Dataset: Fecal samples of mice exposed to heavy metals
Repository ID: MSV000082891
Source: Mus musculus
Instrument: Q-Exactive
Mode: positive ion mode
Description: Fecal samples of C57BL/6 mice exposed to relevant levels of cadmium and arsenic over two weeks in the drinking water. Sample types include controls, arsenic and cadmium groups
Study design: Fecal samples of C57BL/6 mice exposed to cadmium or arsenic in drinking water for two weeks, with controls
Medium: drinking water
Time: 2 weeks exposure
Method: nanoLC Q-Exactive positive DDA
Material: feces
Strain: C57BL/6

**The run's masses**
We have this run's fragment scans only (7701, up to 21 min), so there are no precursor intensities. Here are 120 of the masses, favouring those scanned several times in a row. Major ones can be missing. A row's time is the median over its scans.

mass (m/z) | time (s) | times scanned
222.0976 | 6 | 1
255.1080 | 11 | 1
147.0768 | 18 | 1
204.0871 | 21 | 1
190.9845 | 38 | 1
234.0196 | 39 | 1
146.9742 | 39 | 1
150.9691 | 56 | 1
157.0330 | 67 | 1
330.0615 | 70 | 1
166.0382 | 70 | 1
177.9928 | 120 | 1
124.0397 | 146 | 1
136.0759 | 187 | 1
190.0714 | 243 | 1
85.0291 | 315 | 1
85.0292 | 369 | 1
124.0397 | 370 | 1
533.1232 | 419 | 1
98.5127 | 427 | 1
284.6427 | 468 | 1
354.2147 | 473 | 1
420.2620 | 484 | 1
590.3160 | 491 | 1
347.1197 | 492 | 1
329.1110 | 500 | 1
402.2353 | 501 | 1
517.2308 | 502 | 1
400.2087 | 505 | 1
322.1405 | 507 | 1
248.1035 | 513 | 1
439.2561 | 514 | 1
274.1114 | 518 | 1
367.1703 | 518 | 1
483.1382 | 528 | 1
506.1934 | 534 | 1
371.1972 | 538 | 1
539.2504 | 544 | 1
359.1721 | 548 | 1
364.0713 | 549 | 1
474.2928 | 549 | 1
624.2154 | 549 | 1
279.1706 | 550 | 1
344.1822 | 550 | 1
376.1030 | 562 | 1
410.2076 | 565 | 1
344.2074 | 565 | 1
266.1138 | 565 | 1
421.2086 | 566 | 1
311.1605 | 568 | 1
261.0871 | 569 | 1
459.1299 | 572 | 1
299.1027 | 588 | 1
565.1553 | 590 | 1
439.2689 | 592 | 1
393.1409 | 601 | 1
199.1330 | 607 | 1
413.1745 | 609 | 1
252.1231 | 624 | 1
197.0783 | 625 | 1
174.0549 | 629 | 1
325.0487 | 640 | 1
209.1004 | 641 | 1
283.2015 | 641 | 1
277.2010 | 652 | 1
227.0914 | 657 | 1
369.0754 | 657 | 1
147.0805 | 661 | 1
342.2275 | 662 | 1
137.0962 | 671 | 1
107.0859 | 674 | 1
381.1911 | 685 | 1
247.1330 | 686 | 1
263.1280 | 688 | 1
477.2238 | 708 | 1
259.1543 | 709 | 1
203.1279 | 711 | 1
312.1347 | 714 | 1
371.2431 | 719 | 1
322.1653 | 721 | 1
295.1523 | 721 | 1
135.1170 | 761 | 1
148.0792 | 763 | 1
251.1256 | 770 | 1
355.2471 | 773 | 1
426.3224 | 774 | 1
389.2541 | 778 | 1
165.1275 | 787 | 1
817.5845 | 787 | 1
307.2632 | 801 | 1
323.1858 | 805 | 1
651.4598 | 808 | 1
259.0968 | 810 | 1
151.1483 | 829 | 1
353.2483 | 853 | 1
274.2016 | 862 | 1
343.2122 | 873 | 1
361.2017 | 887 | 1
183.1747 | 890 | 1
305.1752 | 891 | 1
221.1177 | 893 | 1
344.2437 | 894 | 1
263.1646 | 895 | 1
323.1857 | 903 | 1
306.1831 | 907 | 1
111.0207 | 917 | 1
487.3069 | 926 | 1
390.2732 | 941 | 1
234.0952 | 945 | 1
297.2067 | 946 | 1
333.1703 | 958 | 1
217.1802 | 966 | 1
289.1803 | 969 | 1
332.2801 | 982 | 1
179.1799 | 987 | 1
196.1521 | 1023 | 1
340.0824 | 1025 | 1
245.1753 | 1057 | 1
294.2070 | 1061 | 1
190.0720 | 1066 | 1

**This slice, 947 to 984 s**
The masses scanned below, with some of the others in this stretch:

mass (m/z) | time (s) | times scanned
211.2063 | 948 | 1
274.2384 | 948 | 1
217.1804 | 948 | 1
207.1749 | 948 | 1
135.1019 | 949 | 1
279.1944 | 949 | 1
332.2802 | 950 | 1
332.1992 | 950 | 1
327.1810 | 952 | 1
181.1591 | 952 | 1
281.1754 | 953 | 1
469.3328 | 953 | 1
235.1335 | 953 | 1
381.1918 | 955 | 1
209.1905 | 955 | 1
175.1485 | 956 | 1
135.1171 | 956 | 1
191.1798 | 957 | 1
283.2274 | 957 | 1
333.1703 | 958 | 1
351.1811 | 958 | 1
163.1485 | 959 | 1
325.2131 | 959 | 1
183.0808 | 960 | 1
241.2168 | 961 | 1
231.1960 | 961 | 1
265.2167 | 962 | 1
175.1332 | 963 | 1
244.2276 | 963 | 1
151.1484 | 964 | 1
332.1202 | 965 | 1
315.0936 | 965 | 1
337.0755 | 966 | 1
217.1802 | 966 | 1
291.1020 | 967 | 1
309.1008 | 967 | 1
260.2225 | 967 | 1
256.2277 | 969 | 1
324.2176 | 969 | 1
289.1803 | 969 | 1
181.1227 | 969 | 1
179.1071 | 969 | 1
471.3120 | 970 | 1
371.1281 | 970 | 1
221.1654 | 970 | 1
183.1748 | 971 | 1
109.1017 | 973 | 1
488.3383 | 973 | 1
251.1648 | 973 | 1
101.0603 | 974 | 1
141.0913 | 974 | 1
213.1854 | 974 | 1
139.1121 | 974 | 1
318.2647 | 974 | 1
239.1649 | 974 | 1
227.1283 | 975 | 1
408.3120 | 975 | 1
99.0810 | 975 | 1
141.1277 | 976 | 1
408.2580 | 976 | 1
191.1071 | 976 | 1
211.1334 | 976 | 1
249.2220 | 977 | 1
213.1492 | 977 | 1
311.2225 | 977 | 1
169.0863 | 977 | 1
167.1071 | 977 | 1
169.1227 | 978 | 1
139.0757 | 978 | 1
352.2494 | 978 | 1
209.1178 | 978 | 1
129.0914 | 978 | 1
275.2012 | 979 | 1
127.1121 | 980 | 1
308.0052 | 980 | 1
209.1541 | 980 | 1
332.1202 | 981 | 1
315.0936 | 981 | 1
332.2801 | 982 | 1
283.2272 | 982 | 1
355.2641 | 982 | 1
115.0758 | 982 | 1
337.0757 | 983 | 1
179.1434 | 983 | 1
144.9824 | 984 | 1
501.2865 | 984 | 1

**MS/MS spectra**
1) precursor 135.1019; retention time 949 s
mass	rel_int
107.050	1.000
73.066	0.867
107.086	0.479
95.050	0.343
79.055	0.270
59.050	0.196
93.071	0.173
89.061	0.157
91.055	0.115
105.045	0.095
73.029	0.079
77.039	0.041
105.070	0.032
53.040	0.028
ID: Ion formula C6H15O3+; adduct and structure open.

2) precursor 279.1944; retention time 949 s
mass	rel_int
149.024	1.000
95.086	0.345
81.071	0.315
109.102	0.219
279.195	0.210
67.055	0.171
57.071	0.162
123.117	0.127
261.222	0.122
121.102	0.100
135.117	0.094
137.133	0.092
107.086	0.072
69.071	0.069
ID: Ion formula C17H27O3+; adduct and structure open. Confidence 0.99.
Peak assignments:
- 57.071: C4H9+
- 67.055: C5H7+
- 69.071: C5H9+
- 81.071: C6H9+
- 95.086: C7H11+
- 107.086: C8H11+
- 109.102: C8H13+
- 121.102: C9H13+
- 123.117: C9H15+
- 135.117: C10H15+
- 137.133: C10H17+
- 279.195: C17H27O3+ (precursor)

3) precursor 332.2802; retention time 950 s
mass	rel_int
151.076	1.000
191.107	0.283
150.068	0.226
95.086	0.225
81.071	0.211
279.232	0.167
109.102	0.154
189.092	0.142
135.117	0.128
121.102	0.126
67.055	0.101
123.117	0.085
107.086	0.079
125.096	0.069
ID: Ion C18H38NO4+, likely [M+NH4]+ of C18H34O4; structure open. Confidence 0.88.
Peak assignments:
- 67.055: C5H7+
- 81.071: C6H9+
- 95.086: C7H11+
- 107.086: C8H11+
- 109.102: C8H13+
- 121.102: C9H13+
- 123.117: C9H15+
- 125.096: C8H13O+
- 135.117: C10H15+
- 151.076: C9H11O2+
- 279.232: C18H31O2+

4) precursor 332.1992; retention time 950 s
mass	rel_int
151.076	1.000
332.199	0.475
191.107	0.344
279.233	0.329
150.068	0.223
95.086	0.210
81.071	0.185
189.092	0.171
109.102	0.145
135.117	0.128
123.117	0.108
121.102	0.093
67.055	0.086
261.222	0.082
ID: Low-mass fragments fit 135.117 C10H15+, 123.117 C9H15+, 121.102 C9H13+, 109.102 C8H13+, 95.086 C7H11+, 81.071 C6H9+, 67.055 C5H7+. Formula: undetermined. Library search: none.

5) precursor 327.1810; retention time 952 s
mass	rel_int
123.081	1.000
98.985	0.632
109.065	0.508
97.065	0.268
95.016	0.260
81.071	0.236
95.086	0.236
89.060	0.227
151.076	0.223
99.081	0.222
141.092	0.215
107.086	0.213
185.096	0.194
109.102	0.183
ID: Low-mass fragments fit 109.102 C8H13+, 109.065 C7H9O+, 107.086 C8H11+, 99.081 C6H11O+, 97.065 C6H9O+, 95.086 C7H11+, 89.060 C4H9O2+, 81.071 C6H9+. Formula: undetermined. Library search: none.

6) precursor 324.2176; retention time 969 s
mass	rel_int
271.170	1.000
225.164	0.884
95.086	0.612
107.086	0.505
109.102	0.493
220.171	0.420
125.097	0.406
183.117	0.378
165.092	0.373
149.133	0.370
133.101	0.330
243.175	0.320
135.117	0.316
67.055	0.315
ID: Ion formula C18H30NO4+; adduct and structure open. Confidence 1.00.
Peak assignments:
- 67.055: C5H7+
- 95.086: C7H11+
- 107.086: C8H11+
- 109.102: C8H13+
- 125.097: C8H13O+
- 133.101: C10H13+
- 135.117: C10H15+
- 149.133: C11H17+
- 165.092: C10H13O2+
- 220.171: C14H22NO+
- 225.164: C17H21+
- 243.175: C17H23O+
- 271.170: C18H23O2+

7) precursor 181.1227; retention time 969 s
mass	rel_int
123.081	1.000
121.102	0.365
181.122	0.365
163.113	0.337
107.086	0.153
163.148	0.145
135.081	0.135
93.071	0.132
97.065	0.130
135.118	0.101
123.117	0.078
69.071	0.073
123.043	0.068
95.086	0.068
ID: Ion formula C11H17O2+; adduct and structure open. Confidence 1.00.
Peak assignments:
- 69.071: C5H9+
- 93.071: C7H9+
- 95.086: C7H11+
- 97.065: C6H9O+
- 107.086: C8H11+
- 121.102: C9H13+
- 123.081: C8H11O+
- 123.117: C9H15+
- 135.081: C9H11O+
- 135.118: C10H15+
- 163.113: C11H15O+
- 181.122: C11H17O2+ (precursor)

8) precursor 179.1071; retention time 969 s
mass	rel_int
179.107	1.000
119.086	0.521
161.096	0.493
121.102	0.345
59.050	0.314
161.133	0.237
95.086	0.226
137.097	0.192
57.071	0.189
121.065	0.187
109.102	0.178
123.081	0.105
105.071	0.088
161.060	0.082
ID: Ion formula C11H15O2+; adduct and structure open. Possibly formed in the source. Confidence 1.00.
Peak assignments:
- 57.071: C4H9+
- 59.050: C3H7O+
- 95.086: C7H11+
- 105.071: C8H9+
- 109.102: C8H13+
- 119.086: C9H11+
- 121.065: C8H9O+
- 121.102: C9H13+
- 123.081: C8H11O+
- 137.097: C9H13O+
- 161.096: C11H13O+
- 179.107: C11H15O2+ (precursor)

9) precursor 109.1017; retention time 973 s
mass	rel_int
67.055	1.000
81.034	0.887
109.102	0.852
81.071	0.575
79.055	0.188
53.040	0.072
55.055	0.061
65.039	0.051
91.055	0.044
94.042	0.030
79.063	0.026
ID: Ion formula C8H13+; adduct and structure open. Confidence 1.00.
Peak assignments:
- 53.040: C4H5+
- 55.055: C4H7+
- 65.039: C5H5+
- 67.055: C5H7+
- 79.055: C6H7+
- 81.071: C6H9+
- 109.102: C8H13+ (precursor)

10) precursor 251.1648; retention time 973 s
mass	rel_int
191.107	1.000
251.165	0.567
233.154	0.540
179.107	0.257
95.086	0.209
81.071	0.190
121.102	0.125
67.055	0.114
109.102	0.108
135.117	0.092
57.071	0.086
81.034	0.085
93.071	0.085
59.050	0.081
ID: Ion C15H23O3+, likely [M+H]+ of C15H22O3; structure open. Confidence 0.84.
Peak assignments:
- 57.071: C4H9+
- 59.050: C3H7O+
- 67.055: C5H7+
- 81.034: C5H5O+
- 81.071: C6H9+
- 93.071: C7H9+
- 95.086: C7H11+
- 109.102: C8H13+
- 121.102: C9H13+
- 135.117: C10H15+
- 179.107: C11H15O2+
- 191.107: C12H15O2+
- 233.154: C15H21O2+
- 251.165: C15H23O3+ (precursor)

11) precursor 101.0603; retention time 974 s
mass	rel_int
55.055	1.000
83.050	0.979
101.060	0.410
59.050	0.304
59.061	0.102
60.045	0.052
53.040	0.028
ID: Ion formula C5H9O2+; adduct and structure open. Confidence 1.00.
Peak assignments:
- 55.055: C4H7+
- 59.050: C3H7O+
- 83.050: C5H7O+
- 101.060: C5H9O2+ (precursor)

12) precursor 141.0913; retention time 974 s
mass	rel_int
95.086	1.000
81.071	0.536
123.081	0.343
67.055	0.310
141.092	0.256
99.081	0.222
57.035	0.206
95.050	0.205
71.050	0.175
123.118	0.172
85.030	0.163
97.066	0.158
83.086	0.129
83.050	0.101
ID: Ion formula C8H13O2+; adduct and structure open. Confidence 1.00.
Peak assignments:
- 57.035: C3H5O+
- 67.055: C5H7+
- 71.050: C4H7O+
- 81.071: C6H9+
- 83.050: C5H7O+
- 83.086: C6H11+
- 85.030: C4H5O2+
- 95.050: C6H7O+
- 95.086: C7H11+
- 97.066: C6H9O+
- 99.081: C6H11O+
- 123.081: C8H11O+
- 141.092: C8H13O2+ (precursor)

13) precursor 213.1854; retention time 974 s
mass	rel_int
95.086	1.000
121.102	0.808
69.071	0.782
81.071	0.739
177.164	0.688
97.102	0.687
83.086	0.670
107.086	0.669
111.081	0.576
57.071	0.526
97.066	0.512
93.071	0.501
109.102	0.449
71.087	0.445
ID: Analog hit: 16-hydroxypalmitic acid | O=C(O)CCCCCCCCCCCCCCCO | [M+H-H2O]+ | delta -42.0470 | -C3H6. Ion formula C13H25O2+. Treat the relationship as a lead only.
Peak assignments:
- 57.071: C4H9+
- 69.071: C5H9+
- 71.087: C5H11+
- 81.071: C6H9+
- 83.086: C6H11+
- 93.071: C7H9+
- 95.086: C7H11+
- 97.066: C6H9O+
- 97.102: C7H13+
- 107.086: C8H11+
- 109.102: C8H13+
- 111.081: C7H11O+
- 177.164: C13H21+

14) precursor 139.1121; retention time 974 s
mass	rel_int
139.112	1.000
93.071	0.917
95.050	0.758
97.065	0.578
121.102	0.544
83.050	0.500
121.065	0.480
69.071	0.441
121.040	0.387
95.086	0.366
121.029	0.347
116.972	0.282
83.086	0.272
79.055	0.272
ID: Ion formula C9H15O+; adduct and structure open. Confidence 1.00.
Peak assignments:
- 69.071: C5H9+
- 79.055: C6H7+
- 83.050: C5H7O+
- 83.086: C6H11+
- 93.071: C7H9+
- 95.050: C6H7O+
- 95.086: C7H11+
- 97.065: C6H9O+
- 121.102: C9H13+
- 139.112: C9H15O+ (precursor)

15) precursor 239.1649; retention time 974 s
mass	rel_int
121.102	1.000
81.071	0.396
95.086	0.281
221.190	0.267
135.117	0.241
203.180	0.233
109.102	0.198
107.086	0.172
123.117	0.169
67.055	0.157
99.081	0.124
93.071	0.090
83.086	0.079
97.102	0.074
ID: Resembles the [M+H]+ spectrum of FA 12:3 (m/z 195.1380); the precursor differs by +C2H4O. So [M+H]+ of C14H22O3. The formula is firmer than the structure.
Peak assignments:
- 67.055: C5H7+
- 81.071: C6H9+
- 83.086: C6H11+
- 93.071: C7H9+
- 95.086: C7H11+
- 99.081: C6H11O+
- 107.086: C8H11+
- 109.102: C8H13+
- 121.102: C9H13+
- 135.117: C10H15+

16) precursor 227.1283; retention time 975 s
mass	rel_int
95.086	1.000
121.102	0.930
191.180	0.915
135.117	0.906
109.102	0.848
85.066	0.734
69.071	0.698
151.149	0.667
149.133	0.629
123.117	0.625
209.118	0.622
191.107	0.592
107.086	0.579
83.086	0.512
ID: Ion C12H19O4+, likely [M+H]+ of C12H18O4; structure open. Confidence 0.91.
Peak assignments:
- 69.071: C5H9+
- 83.086: C6H11+
- 85.066: C5H9O+
- 95.086: C7H11+
- 107.086: C8H11+
- 109.102: C8H13+
- 121.102: C9H13+
- 123.117: C9H15+
- 135.117: C10H15+
- 149.133: C11H17+
- 191.107: C12H15O2+
- 209.118: C12H17O3+

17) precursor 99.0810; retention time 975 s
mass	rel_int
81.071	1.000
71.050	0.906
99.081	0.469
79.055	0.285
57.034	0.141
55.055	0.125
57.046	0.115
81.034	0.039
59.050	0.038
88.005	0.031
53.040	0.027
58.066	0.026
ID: Ion formula C6H11O+; adduct and structure open. Confidence 1.00.
Peak assignments:
- 55.055: C4H7+
- 57.034: C3H5O+
- 71.050: C4H7O+
- 81.071: C6H9+
- 99.081: C6H11O+ (precursor)

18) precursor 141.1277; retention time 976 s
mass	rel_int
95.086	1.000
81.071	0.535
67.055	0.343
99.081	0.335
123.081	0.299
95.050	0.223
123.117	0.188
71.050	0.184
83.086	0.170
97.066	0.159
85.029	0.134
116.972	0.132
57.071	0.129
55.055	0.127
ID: Ion C9H17O+, likely [M+H]+ of C9H16O; structure open. Confidence 0.97.
Peak assignments:
- 55.055: C4H7+
- 57.071: C4H9+
- 67.055: C5H7+
- 71.050: C4H7O+
- 81.071: C6H9+
- 83.086: C6H11+
- 95.086: C7H11+
- 97.066: C6H9O+
- 99.081: C6H11O+
- 123.117: C9H15+

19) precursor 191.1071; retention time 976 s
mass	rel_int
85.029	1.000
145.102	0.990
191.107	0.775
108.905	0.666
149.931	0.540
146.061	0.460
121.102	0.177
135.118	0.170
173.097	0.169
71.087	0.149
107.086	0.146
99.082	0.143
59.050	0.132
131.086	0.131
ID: Ion formula C12H15O2+; adduct and structure open. Confidence 0.99.
Peak assignments:
- 59.050: C3H7O+
- 71.087: C5H11+
- 85.029: C4H5O2+
- 99.082: C6H11O+
- 107.086: C8H11+
- 121.102: C9H13+
- 131.086: C10H11+
- 135.118: C10H15+
- 145.102: C11H13+
- 173.097: C12H13O+
- 191.107: C12H15O2+ (precursor)

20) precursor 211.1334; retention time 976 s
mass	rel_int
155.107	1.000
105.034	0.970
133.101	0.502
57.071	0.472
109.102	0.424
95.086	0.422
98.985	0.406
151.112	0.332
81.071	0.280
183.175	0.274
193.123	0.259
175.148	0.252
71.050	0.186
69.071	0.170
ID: Ion C12H19O3+, likely [M+H]+ of C12H18O3; structure open. Confidence 0.94.
Peak assignments:
- 57.071: C4H9+
- 69.071: C5H9+
- 71.050: C4H7O+
- 81.071: C6H9+
- 95.086: C7H11+
- 105.034: C7H5O+
- 109.102: C8H13+
- 133.101: C10H13+
- 151.112: C10H15O+
- 155.107: C9H15O2+
- 193.123: C12H17O2+

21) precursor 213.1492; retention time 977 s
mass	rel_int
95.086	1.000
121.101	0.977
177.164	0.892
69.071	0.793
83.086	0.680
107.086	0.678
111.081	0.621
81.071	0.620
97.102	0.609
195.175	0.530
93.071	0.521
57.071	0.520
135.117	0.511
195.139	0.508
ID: Ion formula C12H21O3+; adduct and structure open. Confidence 1.00.
Peak assignments:
- 57.071: C4H9+
- 69.071: C5H9+
- 81.071: C6H9+
- 83.086: C6H11+
- 93.071: C7H9+
- 95.086: C7H11+
- 97.102: C7H13+
- 107.086: C8H11+
- 111.081: C7H11O+
- 121.101: C9H13+
- 135.117: C10H15+
- 195.139: C12H19O2+

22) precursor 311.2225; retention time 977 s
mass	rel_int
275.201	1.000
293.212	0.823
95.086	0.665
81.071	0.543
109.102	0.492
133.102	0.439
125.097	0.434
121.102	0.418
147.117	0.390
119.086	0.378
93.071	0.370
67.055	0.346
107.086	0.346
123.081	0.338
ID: Ion formula C18H31O4+; adduct and structure open. Confidence 1.00.
Peak assignments:
- 67.055: C5H7+
- 81.071: C6H9+
- 93.071: C7H9+
- 95.086: C7H11+
- 107.086: C8H11+
- 109.102: C8H13+
- 119.086: C9H11+
- 121.102: C9H13+
- 123.081: C8H11O+
- 125.097: C8H13O+
- 133.102: C10H13+
- 147.117: C11H15+
- 275.201: C18H27O2+
- 293.212: C18H29O3+

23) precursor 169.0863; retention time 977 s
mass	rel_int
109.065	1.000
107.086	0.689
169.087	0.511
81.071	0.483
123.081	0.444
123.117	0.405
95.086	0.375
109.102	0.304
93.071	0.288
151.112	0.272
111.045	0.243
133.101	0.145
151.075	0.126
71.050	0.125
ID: Ion formula C9H13O3+; adduct and structure open. Confidence 0.99.
Peak assignments:
- 71.050: C4H7O+
- 81.071: C6H9+
- 93.071: C7H9+
- 95.086: C7H11+
- 107.086: C8H11+
- 109.065: C7H9O+
- 111.045: C6H7O2+
- 123.081: C8H11O+
- 151.075: C9H11O2+
- 169.087: C9H13O3+ (precursor)

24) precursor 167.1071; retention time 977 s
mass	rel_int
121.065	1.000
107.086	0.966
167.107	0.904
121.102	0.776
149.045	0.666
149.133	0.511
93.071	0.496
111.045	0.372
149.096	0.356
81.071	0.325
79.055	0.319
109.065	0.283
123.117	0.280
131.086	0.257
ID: Ion formula C10H15O2+; adduct and structure open. Confidence 1.00.
Peak assignments:
- 79.055: C6H7+
- 81.071: C6H9+
- 93.071: C7H9+
- 107.086: C8H11+
- 109.065: C7H9O+
- 111.045: C6H7O2+
- 121.065: C8H9O+
- 121.102: C9H13+
- 123.117: C9H15+
- 131.086: C10H11+
- 149.096: C10H13O+
- 167.107: C10H15O2+ (precursor)

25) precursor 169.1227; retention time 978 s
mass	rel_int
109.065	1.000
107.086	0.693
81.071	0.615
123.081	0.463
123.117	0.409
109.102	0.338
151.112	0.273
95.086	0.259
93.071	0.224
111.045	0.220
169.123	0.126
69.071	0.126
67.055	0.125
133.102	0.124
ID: Ion formula C10H17O2+; adduct and structure open. Confidence 1.00.
Peak assignments:
- 67.055: C5H7+
- 69.071: C5H9+
- 81.071: C6H9+
- 93.071: C7H9+
- 95.086: C7H11+
- 107.086: C8H11+
- 109.065: C7H9O+
- 109.102: C8H13+
- 111.045: C6H7O2+
- 123.081: C8H11O+
- 123.117: C9H15+
- 133.102: C10H13+
- 151.112: C10H15O+
- 169.123: C10H17O2+ (precursor)

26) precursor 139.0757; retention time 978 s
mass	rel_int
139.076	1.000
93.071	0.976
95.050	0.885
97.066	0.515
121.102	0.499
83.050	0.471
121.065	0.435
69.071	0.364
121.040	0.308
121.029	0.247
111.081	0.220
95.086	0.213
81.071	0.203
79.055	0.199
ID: Ion formula C8H11O2+; adduct and structure open. Confidence 1.00.
Peak assignments:
- 69.071: C5H9+
- 79.055: C6H7+
- 81.071: C6H9+
- 83.050: C5H7O+
- 93.071: C7H9+
- 95.050: C6H7O+
- 95.086: C7H11+
- 97.066: C6H9O+
- 111.081: C7H11O+
- 121.065: C8H9O+
- 139.076: C8H11O2+ (precursor)

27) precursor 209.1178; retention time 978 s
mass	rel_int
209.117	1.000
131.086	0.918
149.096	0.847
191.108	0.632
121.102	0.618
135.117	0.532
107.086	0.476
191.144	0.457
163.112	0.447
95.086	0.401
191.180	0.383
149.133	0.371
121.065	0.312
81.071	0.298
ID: Ion formula C12H17O3+; adduct and structure open. Confidence 1.00.
Peak assignments:
- 81.071: C6H9+
- 95.086: C7H11+
- 107.086: C8H11+
- 121.065: C8H9O+
- 121.102: C9H13+
- 131.086: C10H11+
- 135.117: C10H15+
- 149.096: C10H13O+
- 163.112: C11H15O+
- 191.108: C12H15O2+
- 209.117: C12H17O3+ (precursor)

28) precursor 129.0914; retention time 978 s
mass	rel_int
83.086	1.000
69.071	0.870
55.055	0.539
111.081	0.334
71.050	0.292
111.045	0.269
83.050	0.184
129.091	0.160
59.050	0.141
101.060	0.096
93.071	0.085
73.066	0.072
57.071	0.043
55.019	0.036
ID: Ion C7H13O2+, likely [M+H]+ of C7H12O2; structure open. Confidence 0.90.
Peak assignments:
- 55.055: C4H7+
- 57.071: C4H9+
- 59.050: C3H7O+
- 69.071: C5H9+
- 71.050: C4H7O+
- 73.066: C4H9O+
- 83.050: C5H7O+
- 83.086: C6H11+
- 93.071: C7H9+
- 101.060: C5H9O2+
- 111.081: C7H11O+
- 129.091: C7H13O2+ (precursor)

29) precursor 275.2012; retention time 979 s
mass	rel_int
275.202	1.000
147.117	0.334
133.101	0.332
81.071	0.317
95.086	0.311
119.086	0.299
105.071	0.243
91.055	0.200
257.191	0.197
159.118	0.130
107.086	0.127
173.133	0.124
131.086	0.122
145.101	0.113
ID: Ion formula C18H27O2+; adduct and structure open. Confidence 1.00.
Peak assignments:
- 81.071: C6H9+
- 91.055: C7H7+
- 95.086: C7H11+
- 105.071: C8H9+
- 107.086: C8H11+
- 119.086: C9H11+
- 131.086: C10H11+
- 133.101: C10H13+
- 145.101: C11H13+
- 147.117: C11H15+
- 159.118: C12H15+
- 173.133: C13H17+
- 257.191: C18H25O+
- 275.202: C18H27O2+ (precursor)

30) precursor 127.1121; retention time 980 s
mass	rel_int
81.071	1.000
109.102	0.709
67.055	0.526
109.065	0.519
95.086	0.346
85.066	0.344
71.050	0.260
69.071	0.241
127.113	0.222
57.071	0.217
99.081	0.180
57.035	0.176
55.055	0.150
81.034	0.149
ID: Ion formula C8H15O+; adduct and structure open. Confidence 1.00.
Peak assignments:
- 55.055: C4H7+
- 57.035: C3H5O+
- 57.071: C4H9+
- 67.055: C5H7+
- 69.071: C5H9+
- 71.050: C4H7O+
- 81.071: C6H9+
- 85.066: C5H9O+
- 95.086: C7H11+
- 99.081: C6H11O+
- 109.102: C8H13+
- 127.113: C8H15O+ (precursor)

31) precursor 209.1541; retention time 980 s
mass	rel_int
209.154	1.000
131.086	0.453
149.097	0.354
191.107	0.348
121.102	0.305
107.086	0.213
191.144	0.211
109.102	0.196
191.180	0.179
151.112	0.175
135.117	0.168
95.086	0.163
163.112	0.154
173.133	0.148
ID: Ion formula C13H21O2+; adduct and structure open. Confidence 1.00.
Peak assignments:
- 95.086: C7H11+
- 107.086: C8H11+
- 109.102: C8H13+
- 121.102: C9H13+
- 131.086: C10H11+
- 135.117: C10H15+
- 149.097: C10H13O+
- 151.112: C10H15O+
- 163.112: C11H15O+
- 173.133: C13H17+
- 191.144: C13H19O+
- 209.154: C13H21O2+ (precursor)

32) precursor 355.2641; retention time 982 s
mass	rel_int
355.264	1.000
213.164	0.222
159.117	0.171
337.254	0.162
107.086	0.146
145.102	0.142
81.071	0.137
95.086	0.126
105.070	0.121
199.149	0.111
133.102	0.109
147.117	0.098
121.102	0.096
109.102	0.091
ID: Ion formula C24H35O2+; adduct and structure open. Confidence 1.00.
Peak assignments:
- 81.071: C6H9+
- 95.086: C7H11+
- 105.070: C8H9+
- 107.086: C8H11+
- 109.102: C8H13+
- 121.102: C9H13+
- 133.102: C10H13+
- 145.102: C11H13+
- 147.117: C11H15+
- 159.117: C12H15+
- 199.149: C15H19+
- 213.164: C16H21+
- 337.254: C24H33O+
- 355.264: C24H35O2+ (precursor)

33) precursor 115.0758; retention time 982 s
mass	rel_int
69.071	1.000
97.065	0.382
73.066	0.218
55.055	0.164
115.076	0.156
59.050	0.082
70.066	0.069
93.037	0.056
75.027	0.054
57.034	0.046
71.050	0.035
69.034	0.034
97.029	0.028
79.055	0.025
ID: Ion formula C6H11O2+; adduct and structure open. Confidence 1.00. Likely class: Lactones.
Peak assignments:
- 55.055: C4H7+
- 57.034: C3H5O+
- 59.050: C3H7O+
- 69.071: C5H9+
- 73.066: C4H9O+
- 97.065: C6H9O+
- 115.076: C6H11O2+ (precursor)

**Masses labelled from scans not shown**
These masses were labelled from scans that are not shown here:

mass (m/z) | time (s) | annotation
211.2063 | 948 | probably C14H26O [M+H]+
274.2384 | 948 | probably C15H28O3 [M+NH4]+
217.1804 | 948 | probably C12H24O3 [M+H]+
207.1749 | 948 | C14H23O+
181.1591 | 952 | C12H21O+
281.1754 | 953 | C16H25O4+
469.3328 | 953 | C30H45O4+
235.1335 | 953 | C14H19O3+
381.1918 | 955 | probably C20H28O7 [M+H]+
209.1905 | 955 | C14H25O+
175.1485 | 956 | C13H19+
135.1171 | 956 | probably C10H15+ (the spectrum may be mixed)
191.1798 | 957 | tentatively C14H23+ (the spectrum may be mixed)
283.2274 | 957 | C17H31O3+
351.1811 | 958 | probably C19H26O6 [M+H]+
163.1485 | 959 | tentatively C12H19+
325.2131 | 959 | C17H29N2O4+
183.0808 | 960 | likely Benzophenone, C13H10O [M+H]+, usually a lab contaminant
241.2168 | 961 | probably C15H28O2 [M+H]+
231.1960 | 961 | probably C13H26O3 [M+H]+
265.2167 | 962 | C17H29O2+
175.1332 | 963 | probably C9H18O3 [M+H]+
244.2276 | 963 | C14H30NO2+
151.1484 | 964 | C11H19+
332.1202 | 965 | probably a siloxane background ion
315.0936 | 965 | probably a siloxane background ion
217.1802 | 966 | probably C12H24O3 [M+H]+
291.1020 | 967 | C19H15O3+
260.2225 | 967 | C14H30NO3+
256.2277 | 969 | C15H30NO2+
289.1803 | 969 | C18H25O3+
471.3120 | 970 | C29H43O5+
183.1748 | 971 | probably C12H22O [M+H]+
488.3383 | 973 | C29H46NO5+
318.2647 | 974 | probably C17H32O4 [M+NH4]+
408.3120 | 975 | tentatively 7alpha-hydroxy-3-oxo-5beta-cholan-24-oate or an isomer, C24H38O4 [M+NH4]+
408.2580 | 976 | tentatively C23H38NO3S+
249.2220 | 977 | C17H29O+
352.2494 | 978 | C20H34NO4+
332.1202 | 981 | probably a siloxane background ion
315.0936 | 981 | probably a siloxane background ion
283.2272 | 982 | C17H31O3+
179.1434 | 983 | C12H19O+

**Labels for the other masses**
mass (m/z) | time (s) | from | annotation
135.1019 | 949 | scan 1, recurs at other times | probably C6H15O3+ (perhaps background, or a peak's tail)
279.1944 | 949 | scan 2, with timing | C17H27O3+, though it may just be [M+Na]+ of the molecule that gives 274.2384 (C15H28O3)
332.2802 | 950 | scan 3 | probably C18H34O4 [M+NH4]+
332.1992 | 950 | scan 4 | unknown
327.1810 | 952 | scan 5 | unknown
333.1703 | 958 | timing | probably [M+H-H2O]+ of the molecule that gives 351.1811 (C19H26O6)
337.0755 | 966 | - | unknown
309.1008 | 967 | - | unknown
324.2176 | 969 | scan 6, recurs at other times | C18H30NO4+ (perhaps background, or a peak's tail)
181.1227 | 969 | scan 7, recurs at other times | C11H17O2+ (perhaps background, or a peak's tail)
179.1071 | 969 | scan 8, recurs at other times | C11H15O2+ (perhaps background, or a peak's tail)
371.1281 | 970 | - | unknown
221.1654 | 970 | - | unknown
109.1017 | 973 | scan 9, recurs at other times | C8H13+ (perhaps background, or a peak's tail)
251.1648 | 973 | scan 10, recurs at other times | probably C15H22O3 [M+H]+ (perhaps background, or a peak's tail)
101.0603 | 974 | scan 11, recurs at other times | C5H9O2+ (perhaps background, or a peak's tail)
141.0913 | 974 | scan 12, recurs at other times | C8H13O2+ (perhaps background, or a peak's tail)
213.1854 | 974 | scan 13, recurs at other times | C13H25O2+ (perhaps background, or a peak's tail)
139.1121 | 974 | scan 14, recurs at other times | C9H15O+ (perhaps background, or a peak's tail)
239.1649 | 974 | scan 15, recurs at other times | probably C14H22O3 [M+H]+ (perhaps background, or a peak's tail)
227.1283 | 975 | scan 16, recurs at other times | probably C12H18O4 [M+H]+ (perhaps background, or a peak's tail)
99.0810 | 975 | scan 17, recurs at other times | C6H11O+ (perhaps background, or a peak's tail)
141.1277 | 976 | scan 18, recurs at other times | probably C9H16O [M+H]+ (perhaps background, or a peak's tail)
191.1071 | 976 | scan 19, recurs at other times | C12H15O2+ (perhaps background, or a peak's tail)
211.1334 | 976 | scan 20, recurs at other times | probably C12H18O3 [M+H]+ (perhaps background, or a peak's tail)
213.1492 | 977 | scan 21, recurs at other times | C12H21O3+ (perhaps background, or a peak's tail)
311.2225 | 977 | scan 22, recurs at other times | C18H31O4+ (perhaps background, or a peak's tail)
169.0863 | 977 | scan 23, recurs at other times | C9H13O3+ (perhaps background, or a peak's tail)
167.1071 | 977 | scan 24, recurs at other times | C10H15O2+ (perhaps background, or a peak's tail)
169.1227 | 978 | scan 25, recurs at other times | C10H17O2+ (perhaps background, or a peak's tail)
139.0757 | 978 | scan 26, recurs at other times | C8H11O2+ (perhaps background, or a peak's tail)
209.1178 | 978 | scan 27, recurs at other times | C12H17O3+ (perhaps background, or a peak's tail)
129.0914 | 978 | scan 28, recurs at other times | probably C7H12O2 [M+H]+ (perhaps background, or a peak's tail)
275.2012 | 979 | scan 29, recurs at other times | C18H27O2+ (perhaps background, or a peak's tail)
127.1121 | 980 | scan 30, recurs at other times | C8H15O+ (perhaps background, or a peak's tail)
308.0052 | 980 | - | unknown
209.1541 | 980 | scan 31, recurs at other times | C13H21O2+ (perhaps background, or a peak's tail)
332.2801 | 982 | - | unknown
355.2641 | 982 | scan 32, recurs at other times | C24H35O2+ (perhaps background, or a peak's tail)
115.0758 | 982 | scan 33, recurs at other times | C6H11O2+ (perhaps background, or a peak's tail)
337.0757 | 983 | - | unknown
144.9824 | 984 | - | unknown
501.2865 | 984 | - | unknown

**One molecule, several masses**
- At 958 s, 2 masses probably come from one molecule, C19H26O6: 351.1811 [M+H]+ and 333.1703 [M+H-H2O]+.